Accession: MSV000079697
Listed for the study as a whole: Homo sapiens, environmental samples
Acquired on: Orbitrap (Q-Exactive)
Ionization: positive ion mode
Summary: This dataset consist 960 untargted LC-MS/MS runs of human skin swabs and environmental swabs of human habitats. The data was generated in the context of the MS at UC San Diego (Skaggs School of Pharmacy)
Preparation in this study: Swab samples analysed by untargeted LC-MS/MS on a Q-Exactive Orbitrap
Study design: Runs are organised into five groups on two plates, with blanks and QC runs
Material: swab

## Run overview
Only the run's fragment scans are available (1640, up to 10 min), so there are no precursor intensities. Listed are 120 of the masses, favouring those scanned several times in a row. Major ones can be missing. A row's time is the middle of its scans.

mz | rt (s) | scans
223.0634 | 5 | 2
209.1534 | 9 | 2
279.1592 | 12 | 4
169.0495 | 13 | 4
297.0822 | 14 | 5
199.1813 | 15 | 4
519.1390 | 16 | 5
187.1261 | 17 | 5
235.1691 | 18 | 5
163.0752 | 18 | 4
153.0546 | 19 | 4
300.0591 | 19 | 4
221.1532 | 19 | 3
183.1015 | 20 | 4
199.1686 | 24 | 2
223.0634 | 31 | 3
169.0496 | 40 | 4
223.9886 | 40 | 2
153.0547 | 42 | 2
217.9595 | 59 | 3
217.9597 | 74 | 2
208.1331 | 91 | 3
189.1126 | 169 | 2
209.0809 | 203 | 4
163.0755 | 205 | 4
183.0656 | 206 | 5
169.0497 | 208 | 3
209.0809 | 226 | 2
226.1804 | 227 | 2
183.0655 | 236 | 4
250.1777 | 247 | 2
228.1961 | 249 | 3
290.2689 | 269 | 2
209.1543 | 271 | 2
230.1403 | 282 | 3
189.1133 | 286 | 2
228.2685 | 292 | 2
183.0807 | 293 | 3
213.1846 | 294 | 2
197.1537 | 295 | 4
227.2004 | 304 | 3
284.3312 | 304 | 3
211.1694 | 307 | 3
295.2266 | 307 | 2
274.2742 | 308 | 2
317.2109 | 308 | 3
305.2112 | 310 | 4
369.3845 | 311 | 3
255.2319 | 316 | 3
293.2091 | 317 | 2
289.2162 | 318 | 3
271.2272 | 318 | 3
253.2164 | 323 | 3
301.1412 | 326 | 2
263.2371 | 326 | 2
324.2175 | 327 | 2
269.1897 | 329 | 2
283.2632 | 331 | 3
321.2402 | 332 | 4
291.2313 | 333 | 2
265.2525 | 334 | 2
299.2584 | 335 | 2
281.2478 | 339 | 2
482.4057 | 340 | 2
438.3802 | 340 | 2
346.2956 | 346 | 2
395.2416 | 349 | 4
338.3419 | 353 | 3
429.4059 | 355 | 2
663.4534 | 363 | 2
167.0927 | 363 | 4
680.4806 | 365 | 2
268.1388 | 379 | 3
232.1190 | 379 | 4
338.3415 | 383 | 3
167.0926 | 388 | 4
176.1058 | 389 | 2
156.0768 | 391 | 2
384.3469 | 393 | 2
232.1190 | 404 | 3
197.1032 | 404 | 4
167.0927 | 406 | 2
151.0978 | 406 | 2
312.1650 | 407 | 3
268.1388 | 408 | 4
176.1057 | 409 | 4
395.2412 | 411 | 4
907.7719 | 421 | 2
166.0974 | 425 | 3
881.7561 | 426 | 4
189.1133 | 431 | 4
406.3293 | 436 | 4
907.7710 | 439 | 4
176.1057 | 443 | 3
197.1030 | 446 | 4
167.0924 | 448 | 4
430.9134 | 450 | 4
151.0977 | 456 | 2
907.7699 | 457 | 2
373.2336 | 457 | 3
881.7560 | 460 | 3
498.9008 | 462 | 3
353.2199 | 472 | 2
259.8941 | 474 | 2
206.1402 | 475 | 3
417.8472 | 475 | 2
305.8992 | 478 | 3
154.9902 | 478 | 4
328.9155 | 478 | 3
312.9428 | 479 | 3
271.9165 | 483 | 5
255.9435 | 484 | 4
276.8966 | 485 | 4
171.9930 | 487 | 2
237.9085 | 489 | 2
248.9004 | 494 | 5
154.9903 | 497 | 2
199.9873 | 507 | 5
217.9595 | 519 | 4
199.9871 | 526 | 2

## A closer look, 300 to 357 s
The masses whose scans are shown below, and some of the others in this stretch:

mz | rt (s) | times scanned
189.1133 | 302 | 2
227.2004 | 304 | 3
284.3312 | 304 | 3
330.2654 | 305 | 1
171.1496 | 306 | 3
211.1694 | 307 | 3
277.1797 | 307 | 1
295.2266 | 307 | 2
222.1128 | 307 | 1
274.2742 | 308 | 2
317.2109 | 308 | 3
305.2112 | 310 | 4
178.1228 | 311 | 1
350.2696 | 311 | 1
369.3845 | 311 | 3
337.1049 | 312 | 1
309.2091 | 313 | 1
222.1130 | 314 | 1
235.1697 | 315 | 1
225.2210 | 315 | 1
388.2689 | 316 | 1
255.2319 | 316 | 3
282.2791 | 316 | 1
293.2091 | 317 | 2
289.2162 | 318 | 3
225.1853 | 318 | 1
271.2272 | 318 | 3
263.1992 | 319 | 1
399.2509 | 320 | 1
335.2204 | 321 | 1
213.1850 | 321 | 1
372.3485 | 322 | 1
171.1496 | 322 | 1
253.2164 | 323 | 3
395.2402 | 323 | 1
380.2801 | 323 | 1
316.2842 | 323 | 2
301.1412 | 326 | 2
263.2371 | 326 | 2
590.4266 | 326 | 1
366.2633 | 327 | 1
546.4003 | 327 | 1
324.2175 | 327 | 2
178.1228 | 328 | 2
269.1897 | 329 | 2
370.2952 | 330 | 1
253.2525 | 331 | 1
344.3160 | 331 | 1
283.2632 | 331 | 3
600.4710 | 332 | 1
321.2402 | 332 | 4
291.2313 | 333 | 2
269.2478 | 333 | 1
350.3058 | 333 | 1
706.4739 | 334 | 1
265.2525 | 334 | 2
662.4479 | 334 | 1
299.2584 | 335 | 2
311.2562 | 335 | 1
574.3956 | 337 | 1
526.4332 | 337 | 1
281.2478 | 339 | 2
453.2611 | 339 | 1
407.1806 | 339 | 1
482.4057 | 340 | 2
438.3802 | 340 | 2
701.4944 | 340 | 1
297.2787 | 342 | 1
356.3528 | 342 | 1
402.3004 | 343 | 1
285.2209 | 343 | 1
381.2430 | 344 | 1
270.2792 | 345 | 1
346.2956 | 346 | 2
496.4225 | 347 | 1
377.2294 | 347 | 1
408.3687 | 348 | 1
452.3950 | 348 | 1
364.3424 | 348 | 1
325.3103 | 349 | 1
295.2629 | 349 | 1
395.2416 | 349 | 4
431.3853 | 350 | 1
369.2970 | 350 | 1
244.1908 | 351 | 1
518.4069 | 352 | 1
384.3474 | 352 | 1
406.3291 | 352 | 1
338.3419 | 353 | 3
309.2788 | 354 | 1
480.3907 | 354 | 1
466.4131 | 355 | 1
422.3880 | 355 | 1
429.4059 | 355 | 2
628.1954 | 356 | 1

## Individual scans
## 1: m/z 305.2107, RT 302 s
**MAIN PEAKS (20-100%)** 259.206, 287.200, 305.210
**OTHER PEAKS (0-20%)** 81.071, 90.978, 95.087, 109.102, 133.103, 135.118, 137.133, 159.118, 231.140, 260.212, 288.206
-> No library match. No confident formula. Precursor loses H2O to 287.200, CH2O2 to 259.206. Small ions: 137.133 C10H17+, 109.102 C8H13+.

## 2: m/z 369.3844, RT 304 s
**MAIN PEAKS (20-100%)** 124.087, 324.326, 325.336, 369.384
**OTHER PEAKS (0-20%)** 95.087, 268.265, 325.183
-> Ion formula probably C23H49N2O+.

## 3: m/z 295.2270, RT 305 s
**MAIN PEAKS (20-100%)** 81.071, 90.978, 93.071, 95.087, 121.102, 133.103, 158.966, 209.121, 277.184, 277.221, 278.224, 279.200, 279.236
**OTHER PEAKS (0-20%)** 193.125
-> The ion is C18H31O3+.

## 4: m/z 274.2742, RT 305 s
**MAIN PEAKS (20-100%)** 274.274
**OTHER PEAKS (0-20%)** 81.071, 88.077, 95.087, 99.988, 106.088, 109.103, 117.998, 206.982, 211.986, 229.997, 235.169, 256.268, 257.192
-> The ion is C16H36NO2+.

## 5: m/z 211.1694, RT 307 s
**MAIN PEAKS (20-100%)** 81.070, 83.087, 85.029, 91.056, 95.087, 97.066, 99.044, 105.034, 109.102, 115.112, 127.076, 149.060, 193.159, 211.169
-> Ion C13H23O2+, likely [M+H]+ of C13H22O2; structure open.

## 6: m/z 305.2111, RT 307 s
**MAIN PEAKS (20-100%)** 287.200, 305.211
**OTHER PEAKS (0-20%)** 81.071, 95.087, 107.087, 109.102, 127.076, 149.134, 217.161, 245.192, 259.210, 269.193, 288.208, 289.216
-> The ion is C19H29O3+.

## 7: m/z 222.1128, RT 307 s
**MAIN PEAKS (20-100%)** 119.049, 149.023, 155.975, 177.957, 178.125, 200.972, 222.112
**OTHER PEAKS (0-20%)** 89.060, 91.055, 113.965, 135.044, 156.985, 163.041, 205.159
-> Ion formula probably C12H16NO3+.

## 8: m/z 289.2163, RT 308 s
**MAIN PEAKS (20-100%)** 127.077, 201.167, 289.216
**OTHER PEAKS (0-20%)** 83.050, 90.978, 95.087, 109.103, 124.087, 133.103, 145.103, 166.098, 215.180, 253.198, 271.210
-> The ion is C19H29O2+.

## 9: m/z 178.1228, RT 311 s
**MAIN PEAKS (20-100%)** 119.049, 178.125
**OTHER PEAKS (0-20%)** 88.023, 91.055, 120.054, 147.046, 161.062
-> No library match. Tentative formulas, best first: C11H16NO+, score 0.63. Top candidate: [M+H]+ of C11H15NO. Assuming C11H16NO+: fragments: 119.049 C8H7O+, 91.055 C7H7+. Precursor loses C3H9N to 119.049.

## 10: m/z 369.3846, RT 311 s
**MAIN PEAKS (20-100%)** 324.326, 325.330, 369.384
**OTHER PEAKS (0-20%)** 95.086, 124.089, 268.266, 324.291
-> The ion is C23H49N2O+. A better scan would help confirm this.

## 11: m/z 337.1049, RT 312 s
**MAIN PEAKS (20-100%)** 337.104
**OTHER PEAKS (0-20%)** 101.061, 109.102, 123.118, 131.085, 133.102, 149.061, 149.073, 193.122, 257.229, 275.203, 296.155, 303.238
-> Ion formula probably C18H18NaO5+. A better scan would help confirm this.

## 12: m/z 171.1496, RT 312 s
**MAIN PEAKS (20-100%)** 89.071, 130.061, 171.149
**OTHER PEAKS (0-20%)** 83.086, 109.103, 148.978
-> Ion C9H19N2O+, likely [M+H]+ of C9H18N2O; structure open. (p = 0.88).
Ranked candidates for C9H18N2O [M+H]+: 1-Cyclohexyl-3-ethylurea, CCNC(=O)NC1CCCCC1 12%; none of these 88%
Annotated peaks: 171.149: C9H19N2O+ (precursor); 89.071: C3H9N2O+ loss of C6H10; 83.086: C6H11+ loss of C3H8N2O

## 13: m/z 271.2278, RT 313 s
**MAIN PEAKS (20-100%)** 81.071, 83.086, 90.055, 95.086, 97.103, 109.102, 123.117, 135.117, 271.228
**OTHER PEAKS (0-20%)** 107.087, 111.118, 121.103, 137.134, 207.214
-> Ion C16H31O3+, likely [M+H]+ of C16H30O3; structure open. A better scan would help confirm this. (p = 0.79).
Annotated peaks: 271.228: C16H31O3+ (precursor); 135.117: C10H15+; 123.117: C9H15+; 109.102: C8H13+; 95.086: C7H11+; 83.086: C6H11+; 81.071: C6H9+

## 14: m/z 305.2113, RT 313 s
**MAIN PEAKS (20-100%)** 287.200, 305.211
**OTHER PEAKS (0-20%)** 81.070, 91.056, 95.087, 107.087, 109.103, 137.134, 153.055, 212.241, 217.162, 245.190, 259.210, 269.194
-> The ion is C19H29O3+.

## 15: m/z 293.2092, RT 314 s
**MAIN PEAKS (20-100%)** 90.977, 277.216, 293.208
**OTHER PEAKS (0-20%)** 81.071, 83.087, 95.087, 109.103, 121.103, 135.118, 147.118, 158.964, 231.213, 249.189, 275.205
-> Elutes with scan 13, and together they fit one molecule, C16H30O3, as [M+H]+ there and [M+Na]+ here. So this ion is probably C16H30NaO3+.

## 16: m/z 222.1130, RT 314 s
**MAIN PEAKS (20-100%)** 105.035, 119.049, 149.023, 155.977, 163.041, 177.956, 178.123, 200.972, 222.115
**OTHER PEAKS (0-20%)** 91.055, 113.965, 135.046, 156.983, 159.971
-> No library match. No confident formula. Precursor loses C3H9N to 163.041. Small ions: 91.055 C7H7+. Often a marker: 91.055 (benzyl or tropylium); isomers are possible.

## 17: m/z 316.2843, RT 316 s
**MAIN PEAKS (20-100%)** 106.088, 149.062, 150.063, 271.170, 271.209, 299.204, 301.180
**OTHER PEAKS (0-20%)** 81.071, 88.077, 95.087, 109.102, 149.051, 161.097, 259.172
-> The ion is C18H38NO3+. A better scan would help confirm this. Much of the strong signal is not assigned to this ion.

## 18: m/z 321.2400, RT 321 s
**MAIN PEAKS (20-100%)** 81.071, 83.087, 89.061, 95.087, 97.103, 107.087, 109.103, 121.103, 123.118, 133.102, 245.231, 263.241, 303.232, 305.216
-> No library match. No confident formula.

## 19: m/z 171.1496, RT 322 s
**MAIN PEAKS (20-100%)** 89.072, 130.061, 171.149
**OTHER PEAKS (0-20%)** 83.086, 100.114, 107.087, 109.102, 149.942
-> Ion C9H19N2O+, likely [M+H]+ of C9H18N2O; structure open. (p = 0.87).
Ranked candidates for C9H18N2O [M+H]+: 1-Cyclohexyl-3-ethylurea, CCNC(=O)NC1CCCCC1 12%; none of these 88%
Annotated peaks: 171.149: C9H19N2O+ (precursor); 109.102: C8H13+ loss of CH6N2O; 107.087: C8H11+; 89.072: C3H9N2O+ loss of C6H10; 83.086: C6H11+ loss of C3H8N2O

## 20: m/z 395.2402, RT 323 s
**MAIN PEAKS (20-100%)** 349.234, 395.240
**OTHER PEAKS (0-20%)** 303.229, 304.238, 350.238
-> Ion formula probably C20H36NaO6+. A better scan would help confirm this.

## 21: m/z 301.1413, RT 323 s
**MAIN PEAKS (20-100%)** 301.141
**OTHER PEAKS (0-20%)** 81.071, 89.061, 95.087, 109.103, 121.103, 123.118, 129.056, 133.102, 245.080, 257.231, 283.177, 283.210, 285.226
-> Ion formula probably C16H22NaO4+. A better scan would help confirm this.

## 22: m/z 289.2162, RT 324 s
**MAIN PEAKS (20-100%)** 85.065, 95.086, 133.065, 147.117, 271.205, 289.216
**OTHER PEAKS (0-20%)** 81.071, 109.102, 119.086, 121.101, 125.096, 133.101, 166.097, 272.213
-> The ion is C19H29O2+. (p = 1.00).
Annotated peaks: 289.216: C19H29O2+ (precursor); 147.117: C11H15+; 133.101: C10H13+; 133.065: C9H9O+; 125.096: C8H13O+; 121.101: C9H13+; 119.086: C9H11+; 109.102: C8H13+; 95.086: C7H11+; 85.065: C5H9O+; 81.071: C6H9+

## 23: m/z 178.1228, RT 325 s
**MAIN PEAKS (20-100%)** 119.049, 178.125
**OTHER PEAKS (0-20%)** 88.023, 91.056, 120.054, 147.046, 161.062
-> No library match. Tentative formulas, best first: C11H16NO+, score 0.19. Precursor loses C3H9N to 119.049.

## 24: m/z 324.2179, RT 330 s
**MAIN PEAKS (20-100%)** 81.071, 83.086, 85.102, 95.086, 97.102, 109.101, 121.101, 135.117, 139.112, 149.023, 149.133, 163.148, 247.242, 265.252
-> Ion C18H30NO4+, likely [M+NH4]+ of C18H26O4; structure open. (p = 0.93).
Annotated peaks: 163.148: C12H19+; 149.133: C11H17+; 149.023: C8H5O3+; 139.112: C9H15O+; 135.117: C10H15+; 121.101: C9H13+; 109.101: C8H13+; 97.102: C7H13+; 95.086: C7H11+; 85.102: C6H13+; 83.086: C6H11+; 81.071: C6H9+

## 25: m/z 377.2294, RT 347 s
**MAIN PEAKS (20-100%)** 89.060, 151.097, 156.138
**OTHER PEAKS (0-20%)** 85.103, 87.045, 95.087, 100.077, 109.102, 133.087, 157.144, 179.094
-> Ion formula probably C20H34NaO5+. This ion alone may not settle the call. Much of the strong signal is not assigned to this ion.

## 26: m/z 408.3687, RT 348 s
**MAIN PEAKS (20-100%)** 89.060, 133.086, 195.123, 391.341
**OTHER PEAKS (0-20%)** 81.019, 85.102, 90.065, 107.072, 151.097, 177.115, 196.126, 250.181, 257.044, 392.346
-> [M+NH4]+ of C22H46O5; a weak lead is 2-[2-[2-(2-tetradecoxyethoxy)ethoxy]ethoxy]ethanol, CCCCCCCCCCCCCCOCCOCCOCCOCCO or something close to it. (p = 0.69). Likely class: Organooxygen compounds.
Annotated peaks: 195.123: C8H19O5+; 151.097: C6H15O4+; 85.102: C6H13+

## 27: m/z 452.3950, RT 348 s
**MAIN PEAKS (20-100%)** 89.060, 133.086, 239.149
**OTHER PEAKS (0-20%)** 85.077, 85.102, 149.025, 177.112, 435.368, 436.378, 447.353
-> [M+NH4]+ of C24H50O6; probably CCCCCCCCCCCCCCOCCOCCOCCOCCOCCO or a near isomer. (p = 0.72). Likely class: Organooxygen compounds.
Annotated peaks: 435.368: C24H51O6+ loss of NH3; 85.102: C6H13+

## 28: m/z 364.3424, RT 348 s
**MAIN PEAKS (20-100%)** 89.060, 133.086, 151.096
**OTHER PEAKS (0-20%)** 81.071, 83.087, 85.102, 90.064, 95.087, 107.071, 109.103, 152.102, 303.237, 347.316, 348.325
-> [M+NH4]+ of C20H42O4; a weak lead is 2-[2-(2-tetradecoxyethoxy)ethoxy]ethanol, CCCCCCCCCCCCCCOCCOCCOCCO or something close to it. (p = 0.60). Likely class: Organooxygen compounds.
Annotated peaks: 347.316: C20H43O4+ loss of NH3; 151.096: C6H15O4+; 107.071: C4H11O3+; 85.102: C6H13+; 83.087: C6H11+

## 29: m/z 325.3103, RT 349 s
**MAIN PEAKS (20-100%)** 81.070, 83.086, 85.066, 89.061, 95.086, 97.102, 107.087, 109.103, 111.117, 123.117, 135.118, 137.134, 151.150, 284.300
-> Ion C21H41O2+, likely [M+H]+ of C21H40O2; structure open. (p = 0.75).
Annotated peaks: 135.118: C10H15+; 123.117: C9H15+; 111.117: C8H15+; 97.102: C7H13+; 95.086: C7H11+; 83.086: C6H11+; 81.070: C6H9+

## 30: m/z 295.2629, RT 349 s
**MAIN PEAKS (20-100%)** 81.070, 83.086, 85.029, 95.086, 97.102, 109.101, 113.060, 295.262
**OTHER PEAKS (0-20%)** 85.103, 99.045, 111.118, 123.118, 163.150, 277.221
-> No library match. Tentative formulas, best first: C19H35O2+, score 0.72. Assuming C19H35O2+: assigned ions: 123.118 C9H15+, 113.060 C6H9O2+, 109.101 C8H13+, 97.102 C7H13+, 95.086 C7H11+, 85.103 C6H13+, 85.029 C4H5O2+, 83.086 C6H11+, 81.070 C6H9+.

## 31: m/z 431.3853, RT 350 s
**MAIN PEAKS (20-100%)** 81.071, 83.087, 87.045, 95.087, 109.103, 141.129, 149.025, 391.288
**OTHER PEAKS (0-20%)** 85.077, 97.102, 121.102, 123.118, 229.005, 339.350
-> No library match. No confident formula. Small ions: 97.102 C7H13+, 87.045 C4H7O2+.

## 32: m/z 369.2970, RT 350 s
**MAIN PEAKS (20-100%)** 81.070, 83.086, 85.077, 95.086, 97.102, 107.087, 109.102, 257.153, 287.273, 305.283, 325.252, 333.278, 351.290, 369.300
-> Elutes with scan 28, and together they fit one molecule, C20H42O4, as [M+NH4]+ there and [M+Na]+ here. So this ion is probably C20H42NaO4+.

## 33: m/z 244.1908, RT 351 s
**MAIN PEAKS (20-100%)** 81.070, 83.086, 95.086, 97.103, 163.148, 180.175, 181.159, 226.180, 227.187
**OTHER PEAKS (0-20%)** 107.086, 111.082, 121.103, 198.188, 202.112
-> Ion C13H26NO3+, likely [M+H]+ of C13H25NO3; structure open. (p = 0.85). Likely class: Fatty Acyls.
Ranked candidates for C13H25NO3 [M+H]+: 13-amino-13-oxotridecanoic acid, NC(=O)CCCCCCCCCCCC(=O)O (in silico) 14%; none of these 86%
Annotated peaks: 226.180: C13H24NO2+ loss of H2O; 181.159: C12H21O+ loss of CH5NO2; 180.175: C12H22N+ loss of CH2O2 + H2O; 163.148: C12H19+; 111.082: C7H11O+; 107.086: C8H11+; 95.086: C7H11+; 83.086: C6H11+; 81.070: C6H9+

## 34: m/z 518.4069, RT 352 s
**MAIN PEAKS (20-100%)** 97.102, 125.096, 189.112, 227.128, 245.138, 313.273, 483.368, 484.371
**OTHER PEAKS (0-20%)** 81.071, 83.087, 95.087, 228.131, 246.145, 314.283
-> The ion is C28H56NO7+.

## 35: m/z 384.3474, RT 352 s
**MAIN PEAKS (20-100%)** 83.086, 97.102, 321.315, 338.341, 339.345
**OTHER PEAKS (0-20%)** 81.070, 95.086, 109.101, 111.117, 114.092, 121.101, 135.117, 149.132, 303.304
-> The ion is C23H46NO3+.

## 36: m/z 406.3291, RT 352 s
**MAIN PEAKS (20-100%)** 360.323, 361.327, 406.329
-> The ion is C23H45NNaO3+. This ion alone may not settle the call.

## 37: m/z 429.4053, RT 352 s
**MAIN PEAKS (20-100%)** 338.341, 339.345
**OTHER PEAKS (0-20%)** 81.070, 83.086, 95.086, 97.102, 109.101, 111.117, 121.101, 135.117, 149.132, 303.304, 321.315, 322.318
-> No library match. No confident formula. Small ions: 135.117 C10H15+, 111.117 C8H15+, 109.101 C8H13+, 97.102 C7H13+, 95.086 C7H11+, 83.086 C6H11+, 81.070 C6H9+.

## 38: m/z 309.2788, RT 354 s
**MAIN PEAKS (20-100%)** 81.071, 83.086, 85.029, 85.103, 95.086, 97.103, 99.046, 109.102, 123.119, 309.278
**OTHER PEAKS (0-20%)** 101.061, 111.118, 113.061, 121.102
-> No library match. Tentative formulas, best first: C20H37O2+, score 0.51. Top candidate: [M+H]+ of C20H36O2. Assuming C20H37O2+: fragments: 121.102 C9H13+, 113.061 C6H9O2+, 111.118 C8H15+, 109.102 C8H13+, 101.061 C5H9O2+, 95.086 C7H11+, 85.103 C6H13+, 85.029 C4H5O2+, 83.086 C6H11+.

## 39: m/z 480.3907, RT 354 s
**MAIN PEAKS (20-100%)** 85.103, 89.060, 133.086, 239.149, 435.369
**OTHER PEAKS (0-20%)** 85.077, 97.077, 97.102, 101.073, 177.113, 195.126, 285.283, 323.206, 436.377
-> Ion formula probably C25H54NO7+. (p = 0.66).
Annotated peaks: 435.369: C24H51O6+ loss of CH3NO; 239.149: C10H23O6+; 97.102: C7H13+

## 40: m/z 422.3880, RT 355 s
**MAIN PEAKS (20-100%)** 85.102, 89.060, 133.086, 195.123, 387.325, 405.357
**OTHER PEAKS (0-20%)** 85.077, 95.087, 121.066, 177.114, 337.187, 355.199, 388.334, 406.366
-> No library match. No confident formula. Small ions: 121.066 C8H9O+, 95.087 C7H11+, 89.060 C4H9O2+, 85.102 C6H13+. Often a marker: 89.060 (polyethylene glycol unit); isomers are possible.

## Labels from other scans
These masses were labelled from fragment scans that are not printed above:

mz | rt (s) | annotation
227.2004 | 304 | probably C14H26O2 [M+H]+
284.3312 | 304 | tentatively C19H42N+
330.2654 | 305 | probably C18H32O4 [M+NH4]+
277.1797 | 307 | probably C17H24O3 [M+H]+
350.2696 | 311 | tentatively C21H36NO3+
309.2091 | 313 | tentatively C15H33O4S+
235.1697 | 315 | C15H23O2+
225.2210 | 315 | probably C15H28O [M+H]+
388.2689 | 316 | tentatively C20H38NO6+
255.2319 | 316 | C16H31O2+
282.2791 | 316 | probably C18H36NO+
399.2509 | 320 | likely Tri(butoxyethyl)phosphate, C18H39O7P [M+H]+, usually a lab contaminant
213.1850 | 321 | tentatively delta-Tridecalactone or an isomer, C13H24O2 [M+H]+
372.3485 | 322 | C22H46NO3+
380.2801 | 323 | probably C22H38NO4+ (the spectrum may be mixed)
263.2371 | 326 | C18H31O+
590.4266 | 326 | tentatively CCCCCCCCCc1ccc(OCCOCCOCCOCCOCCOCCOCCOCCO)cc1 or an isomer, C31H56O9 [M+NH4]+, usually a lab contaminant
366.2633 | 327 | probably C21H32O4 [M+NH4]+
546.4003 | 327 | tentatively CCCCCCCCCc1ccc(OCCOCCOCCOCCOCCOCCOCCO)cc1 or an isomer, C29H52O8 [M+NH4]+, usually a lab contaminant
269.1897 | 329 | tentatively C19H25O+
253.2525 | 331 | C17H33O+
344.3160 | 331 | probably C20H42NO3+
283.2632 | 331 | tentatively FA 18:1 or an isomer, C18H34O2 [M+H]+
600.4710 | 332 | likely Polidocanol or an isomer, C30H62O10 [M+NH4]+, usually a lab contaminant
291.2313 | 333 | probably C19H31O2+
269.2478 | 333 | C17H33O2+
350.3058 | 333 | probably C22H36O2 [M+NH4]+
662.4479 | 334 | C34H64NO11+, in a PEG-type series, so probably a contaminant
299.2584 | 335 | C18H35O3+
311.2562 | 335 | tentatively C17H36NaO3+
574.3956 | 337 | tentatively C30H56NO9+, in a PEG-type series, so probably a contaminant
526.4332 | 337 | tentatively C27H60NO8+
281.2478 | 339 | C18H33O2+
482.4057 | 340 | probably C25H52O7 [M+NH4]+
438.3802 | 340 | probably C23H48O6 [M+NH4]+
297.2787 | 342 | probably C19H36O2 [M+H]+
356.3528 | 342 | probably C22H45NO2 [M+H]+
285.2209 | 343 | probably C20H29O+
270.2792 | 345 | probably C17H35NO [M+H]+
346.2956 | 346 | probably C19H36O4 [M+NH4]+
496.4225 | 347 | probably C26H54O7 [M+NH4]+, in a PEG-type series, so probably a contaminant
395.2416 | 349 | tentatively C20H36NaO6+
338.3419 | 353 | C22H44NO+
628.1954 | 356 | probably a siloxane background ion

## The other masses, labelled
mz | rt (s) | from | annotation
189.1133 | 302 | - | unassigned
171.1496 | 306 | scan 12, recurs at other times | probably C9H18N2O [M+H]+ (perhaps background, or a peak's tail)
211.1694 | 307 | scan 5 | probably C13H22O2 [M+H]+
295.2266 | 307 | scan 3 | probably C18H31O3+
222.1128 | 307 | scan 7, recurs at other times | tentatively C12H16NO3+ (perhaps background, or a peak's tail)
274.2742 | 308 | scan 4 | probably C16H36NO2+
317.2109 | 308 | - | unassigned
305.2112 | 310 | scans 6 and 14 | probably C19H29O3+
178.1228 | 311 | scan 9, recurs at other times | unassigned (perhaps background, or a peak's tail)
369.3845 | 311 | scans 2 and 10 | tentatively C23H49N2O+
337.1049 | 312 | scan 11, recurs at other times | tentatively C18H18NaO5+ (perhaps background, or a peak's tail)
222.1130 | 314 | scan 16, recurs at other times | unassigned (perhaps background, or a peak's tail)
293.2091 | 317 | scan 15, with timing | probably [M+Na]+ of the molecule that gives 271.2272 (C16H30O3)
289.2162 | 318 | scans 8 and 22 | probably C19H29O2+
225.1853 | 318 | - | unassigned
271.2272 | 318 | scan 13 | probably C16H30O3 [M+H]+
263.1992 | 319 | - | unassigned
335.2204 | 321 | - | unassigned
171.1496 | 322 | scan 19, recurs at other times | probably C9H18N2O [M+H]+ (perhaps background, or a peak's tail)
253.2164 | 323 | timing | probably [M+H-H2O]+ of the molecule that gives 271.2272 (C16H30O3)
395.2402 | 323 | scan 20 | tentatively C20H36NaO6+
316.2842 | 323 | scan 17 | probably C18H38NO3+ (the spectrum may be mixed)
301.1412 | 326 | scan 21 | tentatively C16H22NaO4+
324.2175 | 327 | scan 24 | probably C18H26O4 [M+NH4]+
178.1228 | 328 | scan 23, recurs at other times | unassigned (perhaps background, or a peak's tail)
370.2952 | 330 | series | probably an ethoxylated polymer, in a series 44.026 Da apart in neutral mass
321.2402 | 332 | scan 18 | unassigned
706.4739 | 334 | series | probably an ethoxylated polymer, in a series 44.026 Da apart in neutral mass
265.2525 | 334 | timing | probably [M+H-H2O]+ of the molecule that gives 283.2632 (tentatively FA 18:1 or an isomer)
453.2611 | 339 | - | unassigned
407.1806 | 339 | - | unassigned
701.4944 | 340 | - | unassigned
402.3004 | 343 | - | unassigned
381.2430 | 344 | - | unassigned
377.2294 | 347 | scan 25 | tentatively C20H34NaO5+ (the spectrum may be mixed)
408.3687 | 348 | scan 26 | tentatively 2-[2-[2-(2-tetradecoxyethoxy)ethoxy]ethoxy]ethanol or an isomer, C22H46O5 [M+NH4]+, usually a lab contaminant
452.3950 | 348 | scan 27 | likely CCCCCCCCCCCCCCOCCOCCOCCOCCOCCO or an isomer, C24H50O6 [M+NH4]+, usually a lab contaminant
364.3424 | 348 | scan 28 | tentatively 2-[2-(2-tetradecoxyethoxy)ethoxy]ethanol or an isomer, C20H42O4 [M+NH4]+, usually a lab contaminant
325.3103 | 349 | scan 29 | probably C21H40O2 [M+H]+
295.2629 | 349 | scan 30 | unassigned
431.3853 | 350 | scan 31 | unassigned
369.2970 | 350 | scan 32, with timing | probably [M+Na]+ of the molecule that gives 364.3424 (tentatively 2-[2-(2-tetradecoxyethoxy)ethoxy]ethanol or an isomer), usually a lab contaminant
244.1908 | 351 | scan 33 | probably C13H25NO3 [M+H]+
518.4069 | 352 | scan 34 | probably C28H56NO7+
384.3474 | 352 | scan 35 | probably C23H46NO3+
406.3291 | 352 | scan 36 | probably C23H45NNaO3+
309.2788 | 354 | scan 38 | unassigned
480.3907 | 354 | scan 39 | tentatively C25H54NO7+
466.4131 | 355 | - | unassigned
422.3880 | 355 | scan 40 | unassigned
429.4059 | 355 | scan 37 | unassigned

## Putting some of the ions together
- At 318 s, 3 masses probably come from one molecule, C16H30O3: 271.2272 [M+H]+, 293.2091 [M+Na]+ and 253.2164 [M+H-H2O]+.
- At 331 s, 2 masses probably come from one molecule, tentatively FA 18:1 or an isomer (C18H34O2): 283.2632 [M+H]+ and 265.2525 [M+H-H2O]+.
- At 348 s, 2 masses probably come from one molecule, tentatively 2-[2-(2-tetradecoxyethoxy)ethoxy]ethanol or an isomer (C20H42O4), usually a lab contaminant: 364.3424 [M+NH4]+ and 369.2970 [M+Na]+.